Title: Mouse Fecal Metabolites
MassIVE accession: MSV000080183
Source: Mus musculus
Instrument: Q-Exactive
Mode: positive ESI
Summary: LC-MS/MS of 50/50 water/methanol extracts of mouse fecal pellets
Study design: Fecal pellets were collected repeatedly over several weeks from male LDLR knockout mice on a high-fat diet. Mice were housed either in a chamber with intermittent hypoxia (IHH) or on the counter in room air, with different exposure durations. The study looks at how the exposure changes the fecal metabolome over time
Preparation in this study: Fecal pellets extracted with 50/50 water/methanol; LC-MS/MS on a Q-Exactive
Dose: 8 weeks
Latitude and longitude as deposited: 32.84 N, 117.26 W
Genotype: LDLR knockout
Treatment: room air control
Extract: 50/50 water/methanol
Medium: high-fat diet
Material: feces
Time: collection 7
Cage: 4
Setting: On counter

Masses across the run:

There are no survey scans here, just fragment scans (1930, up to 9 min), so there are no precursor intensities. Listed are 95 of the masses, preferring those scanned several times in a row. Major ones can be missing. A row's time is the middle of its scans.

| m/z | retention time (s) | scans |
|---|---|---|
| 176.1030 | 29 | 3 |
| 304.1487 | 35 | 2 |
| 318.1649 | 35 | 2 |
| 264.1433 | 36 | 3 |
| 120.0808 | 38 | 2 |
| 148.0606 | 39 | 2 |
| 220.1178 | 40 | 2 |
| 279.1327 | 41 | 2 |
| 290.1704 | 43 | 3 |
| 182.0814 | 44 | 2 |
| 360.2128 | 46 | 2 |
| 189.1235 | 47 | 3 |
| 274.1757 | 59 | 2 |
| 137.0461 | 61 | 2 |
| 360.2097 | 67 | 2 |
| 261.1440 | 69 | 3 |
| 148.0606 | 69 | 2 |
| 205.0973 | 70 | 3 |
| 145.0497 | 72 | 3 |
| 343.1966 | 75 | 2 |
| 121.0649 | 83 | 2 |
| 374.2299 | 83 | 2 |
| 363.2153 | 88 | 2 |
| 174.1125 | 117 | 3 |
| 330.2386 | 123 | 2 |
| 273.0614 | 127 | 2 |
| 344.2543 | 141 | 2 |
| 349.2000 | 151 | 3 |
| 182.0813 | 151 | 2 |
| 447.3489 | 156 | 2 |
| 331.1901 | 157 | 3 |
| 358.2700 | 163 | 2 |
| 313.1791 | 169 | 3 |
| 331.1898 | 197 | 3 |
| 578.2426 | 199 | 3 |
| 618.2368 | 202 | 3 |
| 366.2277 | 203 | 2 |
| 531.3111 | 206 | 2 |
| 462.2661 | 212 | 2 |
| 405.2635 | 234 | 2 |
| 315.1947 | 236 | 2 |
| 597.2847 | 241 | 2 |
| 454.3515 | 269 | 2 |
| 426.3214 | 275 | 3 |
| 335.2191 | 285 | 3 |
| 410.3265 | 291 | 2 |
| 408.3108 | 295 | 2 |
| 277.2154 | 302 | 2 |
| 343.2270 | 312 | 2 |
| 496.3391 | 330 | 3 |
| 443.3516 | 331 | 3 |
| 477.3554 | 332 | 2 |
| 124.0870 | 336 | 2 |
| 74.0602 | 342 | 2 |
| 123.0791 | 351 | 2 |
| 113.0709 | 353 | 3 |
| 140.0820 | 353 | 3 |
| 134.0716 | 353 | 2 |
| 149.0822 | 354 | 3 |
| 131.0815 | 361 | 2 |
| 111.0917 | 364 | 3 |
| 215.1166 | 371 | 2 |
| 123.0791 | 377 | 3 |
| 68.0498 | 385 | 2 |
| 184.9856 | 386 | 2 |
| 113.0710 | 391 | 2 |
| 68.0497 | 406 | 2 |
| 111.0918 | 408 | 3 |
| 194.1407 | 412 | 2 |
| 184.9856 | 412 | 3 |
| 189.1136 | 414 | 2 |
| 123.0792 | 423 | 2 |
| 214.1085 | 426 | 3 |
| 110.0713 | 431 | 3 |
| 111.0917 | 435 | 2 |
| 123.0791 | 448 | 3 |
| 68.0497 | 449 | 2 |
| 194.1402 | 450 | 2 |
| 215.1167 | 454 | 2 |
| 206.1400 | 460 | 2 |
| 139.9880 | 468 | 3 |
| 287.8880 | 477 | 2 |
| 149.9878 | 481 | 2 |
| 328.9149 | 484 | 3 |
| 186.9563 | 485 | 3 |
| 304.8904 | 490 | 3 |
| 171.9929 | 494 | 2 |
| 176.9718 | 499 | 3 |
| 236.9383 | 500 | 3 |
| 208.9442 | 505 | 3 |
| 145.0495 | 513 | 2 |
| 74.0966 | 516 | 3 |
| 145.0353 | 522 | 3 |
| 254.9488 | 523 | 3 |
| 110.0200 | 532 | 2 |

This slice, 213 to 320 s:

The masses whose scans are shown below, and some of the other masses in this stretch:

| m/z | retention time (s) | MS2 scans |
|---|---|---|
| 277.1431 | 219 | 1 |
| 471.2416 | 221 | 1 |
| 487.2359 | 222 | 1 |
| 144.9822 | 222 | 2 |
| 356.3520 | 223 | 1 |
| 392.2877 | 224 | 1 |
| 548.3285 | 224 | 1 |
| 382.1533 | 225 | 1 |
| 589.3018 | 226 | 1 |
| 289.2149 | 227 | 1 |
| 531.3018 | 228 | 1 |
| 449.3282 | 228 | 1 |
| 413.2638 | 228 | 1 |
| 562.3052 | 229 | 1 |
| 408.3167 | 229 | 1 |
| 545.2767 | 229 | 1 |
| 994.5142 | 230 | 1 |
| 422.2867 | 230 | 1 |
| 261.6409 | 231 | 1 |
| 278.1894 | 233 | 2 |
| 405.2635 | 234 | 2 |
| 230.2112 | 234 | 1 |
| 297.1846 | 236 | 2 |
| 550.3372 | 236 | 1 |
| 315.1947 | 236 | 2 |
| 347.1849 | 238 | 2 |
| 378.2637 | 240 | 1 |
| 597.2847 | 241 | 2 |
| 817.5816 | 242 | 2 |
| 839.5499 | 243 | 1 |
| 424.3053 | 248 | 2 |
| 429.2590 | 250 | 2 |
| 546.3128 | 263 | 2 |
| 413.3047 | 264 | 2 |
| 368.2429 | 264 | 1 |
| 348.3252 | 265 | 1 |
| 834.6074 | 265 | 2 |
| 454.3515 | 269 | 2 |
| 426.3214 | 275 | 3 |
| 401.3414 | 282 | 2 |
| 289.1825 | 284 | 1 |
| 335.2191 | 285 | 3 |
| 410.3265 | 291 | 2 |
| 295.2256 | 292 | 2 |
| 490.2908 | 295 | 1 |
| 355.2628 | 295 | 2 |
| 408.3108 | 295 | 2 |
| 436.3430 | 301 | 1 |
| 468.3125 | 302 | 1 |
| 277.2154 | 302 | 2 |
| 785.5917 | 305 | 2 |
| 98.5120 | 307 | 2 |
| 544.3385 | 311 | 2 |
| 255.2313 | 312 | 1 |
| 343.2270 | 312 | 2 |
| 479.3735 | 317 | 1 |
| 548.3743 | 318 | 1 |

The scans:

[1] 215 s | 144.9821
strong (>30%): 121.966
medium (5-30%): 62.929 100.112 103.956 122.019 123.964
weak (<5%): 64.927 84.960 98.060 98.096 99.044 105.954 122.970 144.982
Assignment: Reads as inorganic or metal-containing ion. (p = 0.80)

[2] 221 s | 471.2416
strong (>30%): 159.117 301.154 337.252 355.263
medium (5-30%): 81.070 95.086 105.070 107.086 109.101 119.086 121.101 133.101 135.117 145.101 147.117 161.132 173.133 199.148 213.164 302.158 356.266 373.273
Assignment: Peaks explained: 159.117 C12H15+, 147.117 C11H15+. Tentative composition C24H39O7S+. (p = 0.74) Class: Steroids and steroid derivatives.

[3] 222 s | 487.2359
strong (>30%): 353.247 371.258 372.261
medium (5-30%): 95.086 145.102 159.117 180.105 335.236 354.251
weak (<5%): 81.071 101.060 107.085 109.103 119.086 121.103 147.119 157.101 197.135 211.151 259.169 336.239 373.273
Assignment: Composition C24H39O8S+; not identified further. A better scan would help confirm this. Some main peaks are unassigned, so the spectrum may be mixed.

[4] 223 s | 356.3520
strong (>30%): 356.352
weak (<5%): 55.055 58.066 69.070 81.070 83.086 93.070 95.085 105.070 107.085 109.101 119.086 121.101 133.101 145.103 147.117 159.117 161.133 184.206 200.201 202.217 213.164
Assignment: Assigned product ions: 202.217 C12H28NO+, 200.201 C12H26NO+. Tentative composition C22H46NO2+. (p = 0.71)

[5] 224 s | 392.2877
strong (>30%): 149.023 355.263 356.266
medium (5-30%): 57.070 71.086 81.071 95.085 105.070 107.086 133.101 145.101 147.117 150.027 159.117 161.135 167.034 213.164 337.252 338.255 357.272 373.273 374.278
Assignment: Mass differences fit H2O to 374.278, 2 H2O to 356.266, 3 H2O to 338.255. Composition C24H39O4+; not identified further. (p = 0.97) Class: Steroids and steroid derivatives. The selected precursor is its M+1 isotope peak.

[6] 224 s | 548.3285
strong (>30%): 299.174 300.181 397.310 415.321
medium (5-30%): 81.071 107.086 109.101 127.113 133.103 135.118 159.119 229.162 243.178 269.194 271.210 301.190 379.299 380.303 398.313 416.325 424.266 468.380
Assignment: Composition C27H50NO8S+; not identified further. A better scan would help confirm this.

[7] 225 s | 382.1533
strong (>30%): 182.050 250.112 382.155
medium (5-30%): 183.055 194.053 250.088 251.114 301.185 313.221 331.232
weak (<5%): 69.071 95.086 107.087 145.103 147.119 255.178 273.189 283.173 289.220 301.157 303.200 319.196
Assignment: Mass differences fit C5H8O4 to 250.112. Assigned product ions: 182.050 C6H8N5S+, 107.087 C8H11+, 95.086 C7H11+. [M+H]+ of C16H23N5O4S, probably CSc1nc(NCC=C(C)C)c2ncn(C3OC(CO)C(O)C3O)c2n1. (p = 0.72). Class: Purine nucleosides.
Candidates for C16H23N5O4S [M+H]+, with the chance of each:
CSc1nc(NCC=C(C)C)c2ncn(C3OC(CO)C(O)C3O)c2n1, p=72%
none of these, p=28%

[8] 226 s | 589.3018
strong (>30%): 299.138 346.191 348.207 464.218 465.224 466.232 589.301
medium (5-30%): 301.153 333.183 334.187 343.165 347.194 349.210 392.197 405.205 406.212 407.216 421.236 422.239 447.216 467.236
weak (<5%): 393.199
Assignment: Fragment formulas: 466.232 C26H32N3O5+, 464.218 C26H30N3O5+, 299.138 C17H19N2O3+. Likely formula C33H40N4O6 ([M+H]+, ion C33H41N4O6+). (p = 0.86).
Candidates for C33H40N4O6 [M+H]+, with the chance of each:
CC=C1C(=CC2=NC(=Cc3[nH]c(CC4NC(=O)C(CC)=C4C)c(C)c3CCC(=O)O)C(CCC(=O)O)=C2C)NC(=O)C1C (in silico), p=13%
none of these, p=87%

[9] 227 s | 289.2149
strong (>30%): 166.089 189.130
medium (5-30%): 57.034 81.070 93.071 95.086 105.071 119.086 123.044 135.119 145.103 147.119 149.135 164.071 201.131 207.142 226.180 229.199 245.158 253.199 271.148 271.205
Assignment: Mass differences fit H2O to 271.205. Tentative composition C19H29O2+. Possibly formed in the source. Some main peaks are unassigned, so the spectrum may be mixed.

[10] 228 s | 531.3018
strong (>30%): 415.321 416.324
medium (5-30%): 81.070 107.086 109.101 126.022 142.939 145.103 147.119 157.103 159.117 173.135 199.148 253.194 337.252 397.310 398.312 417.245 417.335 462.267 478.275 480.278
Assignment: Small ions: 159.117 C12H15+, 109.101 C8H13+, 107.086 C8H11+, 81.070 C6H9+. Formula: undetermined. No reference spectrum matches.

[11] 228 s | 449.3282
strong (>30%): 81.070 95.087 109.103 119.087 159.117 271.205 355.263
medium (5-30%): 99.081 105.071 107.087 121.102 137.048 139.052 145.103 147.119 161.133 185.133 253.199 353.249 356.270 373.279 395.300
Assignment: Composition C27H45O5+; not identified further. A better scan would help confirm this. (p = 0.93)

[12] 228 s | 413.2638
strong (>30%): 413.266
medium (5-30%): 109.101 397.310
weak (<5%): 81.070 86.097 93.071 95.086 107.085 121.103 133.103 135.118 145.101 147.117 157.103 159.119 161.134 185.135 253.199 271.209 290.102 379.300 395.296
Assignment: Small ions: 145.101 C11H13+, 109.101 C8H13+, 107.085 C8H11+, 95.086 C7H11+, 81.070 C6H9+. Formula: undetermined. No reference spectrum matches.

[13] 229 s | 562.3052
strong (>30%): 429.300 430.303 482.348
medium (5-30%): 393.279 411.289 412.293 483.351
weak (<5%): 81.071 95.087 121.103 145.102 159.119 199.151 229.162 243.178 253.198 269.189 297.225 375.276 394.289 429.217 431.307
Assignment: Mass differences fit SO3 to 482.348. Assigned ions: 482.348 C27H48NO6+, 269.189 C19H25O+, 145.102 C11H13+. Tentative composition C27H48NO9S+.

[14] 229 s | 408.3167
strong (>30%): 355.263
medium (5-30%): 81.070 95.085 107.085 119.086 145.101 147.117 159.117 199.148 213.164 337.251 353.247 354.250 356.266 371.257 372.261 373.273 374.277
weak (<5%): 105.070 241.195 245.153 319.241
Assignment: Small ions: 159.117 C12H15+, 145.101 C11H13+, 107.085 C8H11+, 95.085 C7H11+, 81.070 C6H9+. Formula: undetermined. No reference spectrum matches.

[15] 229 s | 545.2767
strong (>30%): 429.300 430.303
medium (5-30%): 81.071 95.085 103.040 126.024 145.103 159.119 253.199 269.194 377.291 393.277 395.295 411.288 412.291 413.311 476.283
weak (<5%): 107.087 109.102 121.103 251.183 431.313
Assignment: Small ions: 103.040 C4H7O3+, 95.085 C7H11+, 81.071 C6H9+. Formula: undetermined. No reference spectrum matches.

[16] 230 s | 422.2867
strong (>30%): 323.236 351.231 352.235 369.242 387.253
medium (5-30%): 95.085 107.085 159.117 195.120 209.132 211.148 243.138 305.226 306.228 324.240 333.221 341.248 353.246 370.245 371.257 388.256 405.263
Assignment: [M+NH4]+ of C24H36O5; a weak lead is 3a-7,12-diketo-cholanic-acid, CC(CCC(=O)O)C1CCC2C3C(=O)CC4CC(O)CCC4(C)C3CC(=O)C12C or something close to it. (p = 0.58). Class: Steroids and steroid derivatives. A better scan would help confirm this.
Candidates for C24H36O5 [M+NH4]+, with the chance of each:
3a-7,12-diketo-cholanic-acid, CC(CCC(=O)O)C1CCC2C3C(=O)CC4CC(O)CCC4(C)C3CC(=O)C12C, p=38%
none of these, p=62%

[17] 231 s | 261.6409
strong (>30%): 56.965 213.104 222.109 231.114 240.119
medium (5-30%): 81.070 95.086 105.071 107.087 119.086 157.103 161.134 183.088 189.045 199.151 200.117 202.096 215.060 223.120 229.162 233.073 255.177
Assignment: Formula: undetermined. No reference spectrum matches.

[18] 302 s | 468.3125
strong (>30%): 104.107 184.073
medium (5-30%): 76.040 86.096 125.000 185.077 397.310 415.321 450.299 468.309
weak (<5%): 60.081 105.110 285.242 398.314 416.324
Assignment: Assigned ions: 184.073 C5H15NO4P+, 104.107 C5H14NO+, 86.096 C5H12N+. Composition C22H47NO7P+; not identified further. (p = 1.00)

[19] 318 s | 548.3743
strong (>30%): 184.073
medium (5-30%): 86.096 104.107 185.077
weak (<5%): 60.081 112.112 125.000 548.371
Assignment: Marker ions: 184.073 phosphocholine head group, 104.107 choline. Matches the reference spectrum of LPC 20:2: C28H54NO7P, ion [M+H]+.

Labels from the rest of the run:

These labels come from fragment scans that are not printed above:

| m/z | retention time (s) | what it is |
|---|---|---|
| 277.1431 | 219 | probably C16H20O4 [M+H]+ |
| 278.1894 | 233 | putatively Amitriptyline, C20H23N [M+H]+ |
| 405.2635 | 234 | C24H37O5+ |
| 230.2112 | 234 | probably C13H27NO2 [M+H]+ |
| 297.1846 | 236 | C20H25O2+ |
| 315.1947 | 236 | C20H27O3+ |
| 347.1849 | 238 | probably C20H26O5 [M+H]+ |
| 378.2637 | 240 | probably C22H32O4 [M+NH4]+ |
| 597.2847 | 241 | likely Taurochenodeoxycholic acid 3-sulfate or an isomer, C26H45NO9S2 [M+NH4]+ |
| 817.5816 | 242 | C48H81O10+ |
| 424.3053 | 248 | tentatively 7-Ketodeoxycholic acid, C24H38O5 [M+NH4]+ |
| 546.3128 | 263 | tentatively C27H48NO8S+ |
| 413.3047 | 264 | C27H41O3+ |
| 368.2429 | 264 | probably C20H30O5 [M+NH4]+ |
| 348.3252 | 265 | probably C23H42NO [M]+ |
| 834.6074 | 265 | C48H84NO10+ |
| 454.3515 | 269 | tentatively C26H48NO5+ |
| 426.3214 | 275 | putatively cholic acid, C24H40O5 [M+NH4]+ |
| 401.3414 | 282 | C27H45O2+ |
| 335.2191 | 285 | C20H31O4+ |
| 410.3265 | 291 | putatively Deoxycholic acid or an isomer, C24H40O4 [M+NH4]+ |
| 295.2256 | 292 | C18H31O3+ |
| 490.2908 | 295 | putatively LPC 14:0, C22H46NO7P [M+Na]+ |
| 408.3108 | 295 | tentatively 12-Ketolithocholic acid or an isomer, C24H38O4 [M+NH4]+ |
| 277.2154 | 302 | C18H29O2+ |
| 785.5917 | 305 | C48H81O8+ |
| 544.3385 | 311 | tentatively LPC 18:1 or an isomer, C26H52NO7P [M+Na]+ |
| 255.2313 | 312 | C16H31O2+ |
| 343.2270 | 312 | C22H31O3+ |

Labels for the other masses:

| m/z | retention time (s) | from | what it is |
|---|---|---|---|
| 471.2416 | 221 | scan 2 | tentatively C24H39O7S+ |
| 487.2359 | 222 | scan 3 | probably C24H39O8S+ (the spectrum may be mixed) |
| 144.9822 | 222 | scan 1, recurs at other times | probably an inorganic or metal-containing ion (perhaps background, or a peak's tail) |
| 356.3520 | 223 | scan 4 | tentatively C22H46NO2+ |
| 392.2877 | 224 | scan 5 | perhaps an isotope peak of C24H39O4+ |
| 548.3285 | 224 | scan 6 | probably C27H50NO8S+ |
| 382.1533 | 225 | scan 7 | likely CSc1nc(NCC=C(C)C)c2ncn(C3OC(CO)C(O)C3O)c2n1, C16H23N5O4S [M+H]+ |
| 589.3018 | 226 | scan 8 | probably C33H40N4O6 [M+H]+ |
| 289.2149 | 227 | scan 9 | tentatively C19H29O2+ (the spectrum may be mixed) |
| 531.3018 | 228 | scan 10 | no label |
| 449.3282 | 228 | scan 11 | probably C27H45O5+ |
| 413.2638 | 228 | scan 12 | no label |
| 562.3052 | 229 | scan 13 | tentatively C27H48NO9S+ |
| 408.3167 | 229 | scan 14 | no label |
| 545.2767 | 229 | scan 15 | no label |
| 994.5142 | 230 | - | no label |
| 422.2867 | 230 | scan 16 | tentatively 3a-7,12-diketo-cholanic-acid or an isomer, C24H36O5 [M+NH4]+ |
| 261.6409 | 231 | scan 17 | no label |
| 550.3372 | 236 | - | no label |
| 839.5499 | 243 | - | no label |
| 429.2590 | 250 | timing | probably [M+Na]+ of the molecule that gives 424.3053 (tentatively 7-Ketodeoxycholic acid) |
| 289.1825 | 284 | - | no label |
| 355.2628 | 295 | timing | probably [M+H-2H2O]+ of the molecule that gives 408.3108 (tentatively 12-Ketolithocholic acid or an isomer) |
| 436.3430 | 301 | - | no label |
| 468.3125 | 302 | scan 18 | C22H47NO7P+ |
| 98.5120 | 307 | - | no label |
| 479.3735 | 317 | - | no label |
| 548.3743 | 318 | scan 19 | putatively LPC 20:2, C28H54NO7P [M+H]+ |

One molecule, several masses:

- At 248 s, 2 masses probably come from one molecule, tentatively 7-Ketodeoxycholic acid (C24H38O5): 424.3053 [M+NH4]+ and 429.2590 [M+Na]+.
- At 295 s, 2 masses probably come from one molecule, tentatively 12-Ketolithocholic acid or an isomer (C24H38O4): 408.3108 [M+NH4]+ and 355.2628 [M+H-2H2O]+.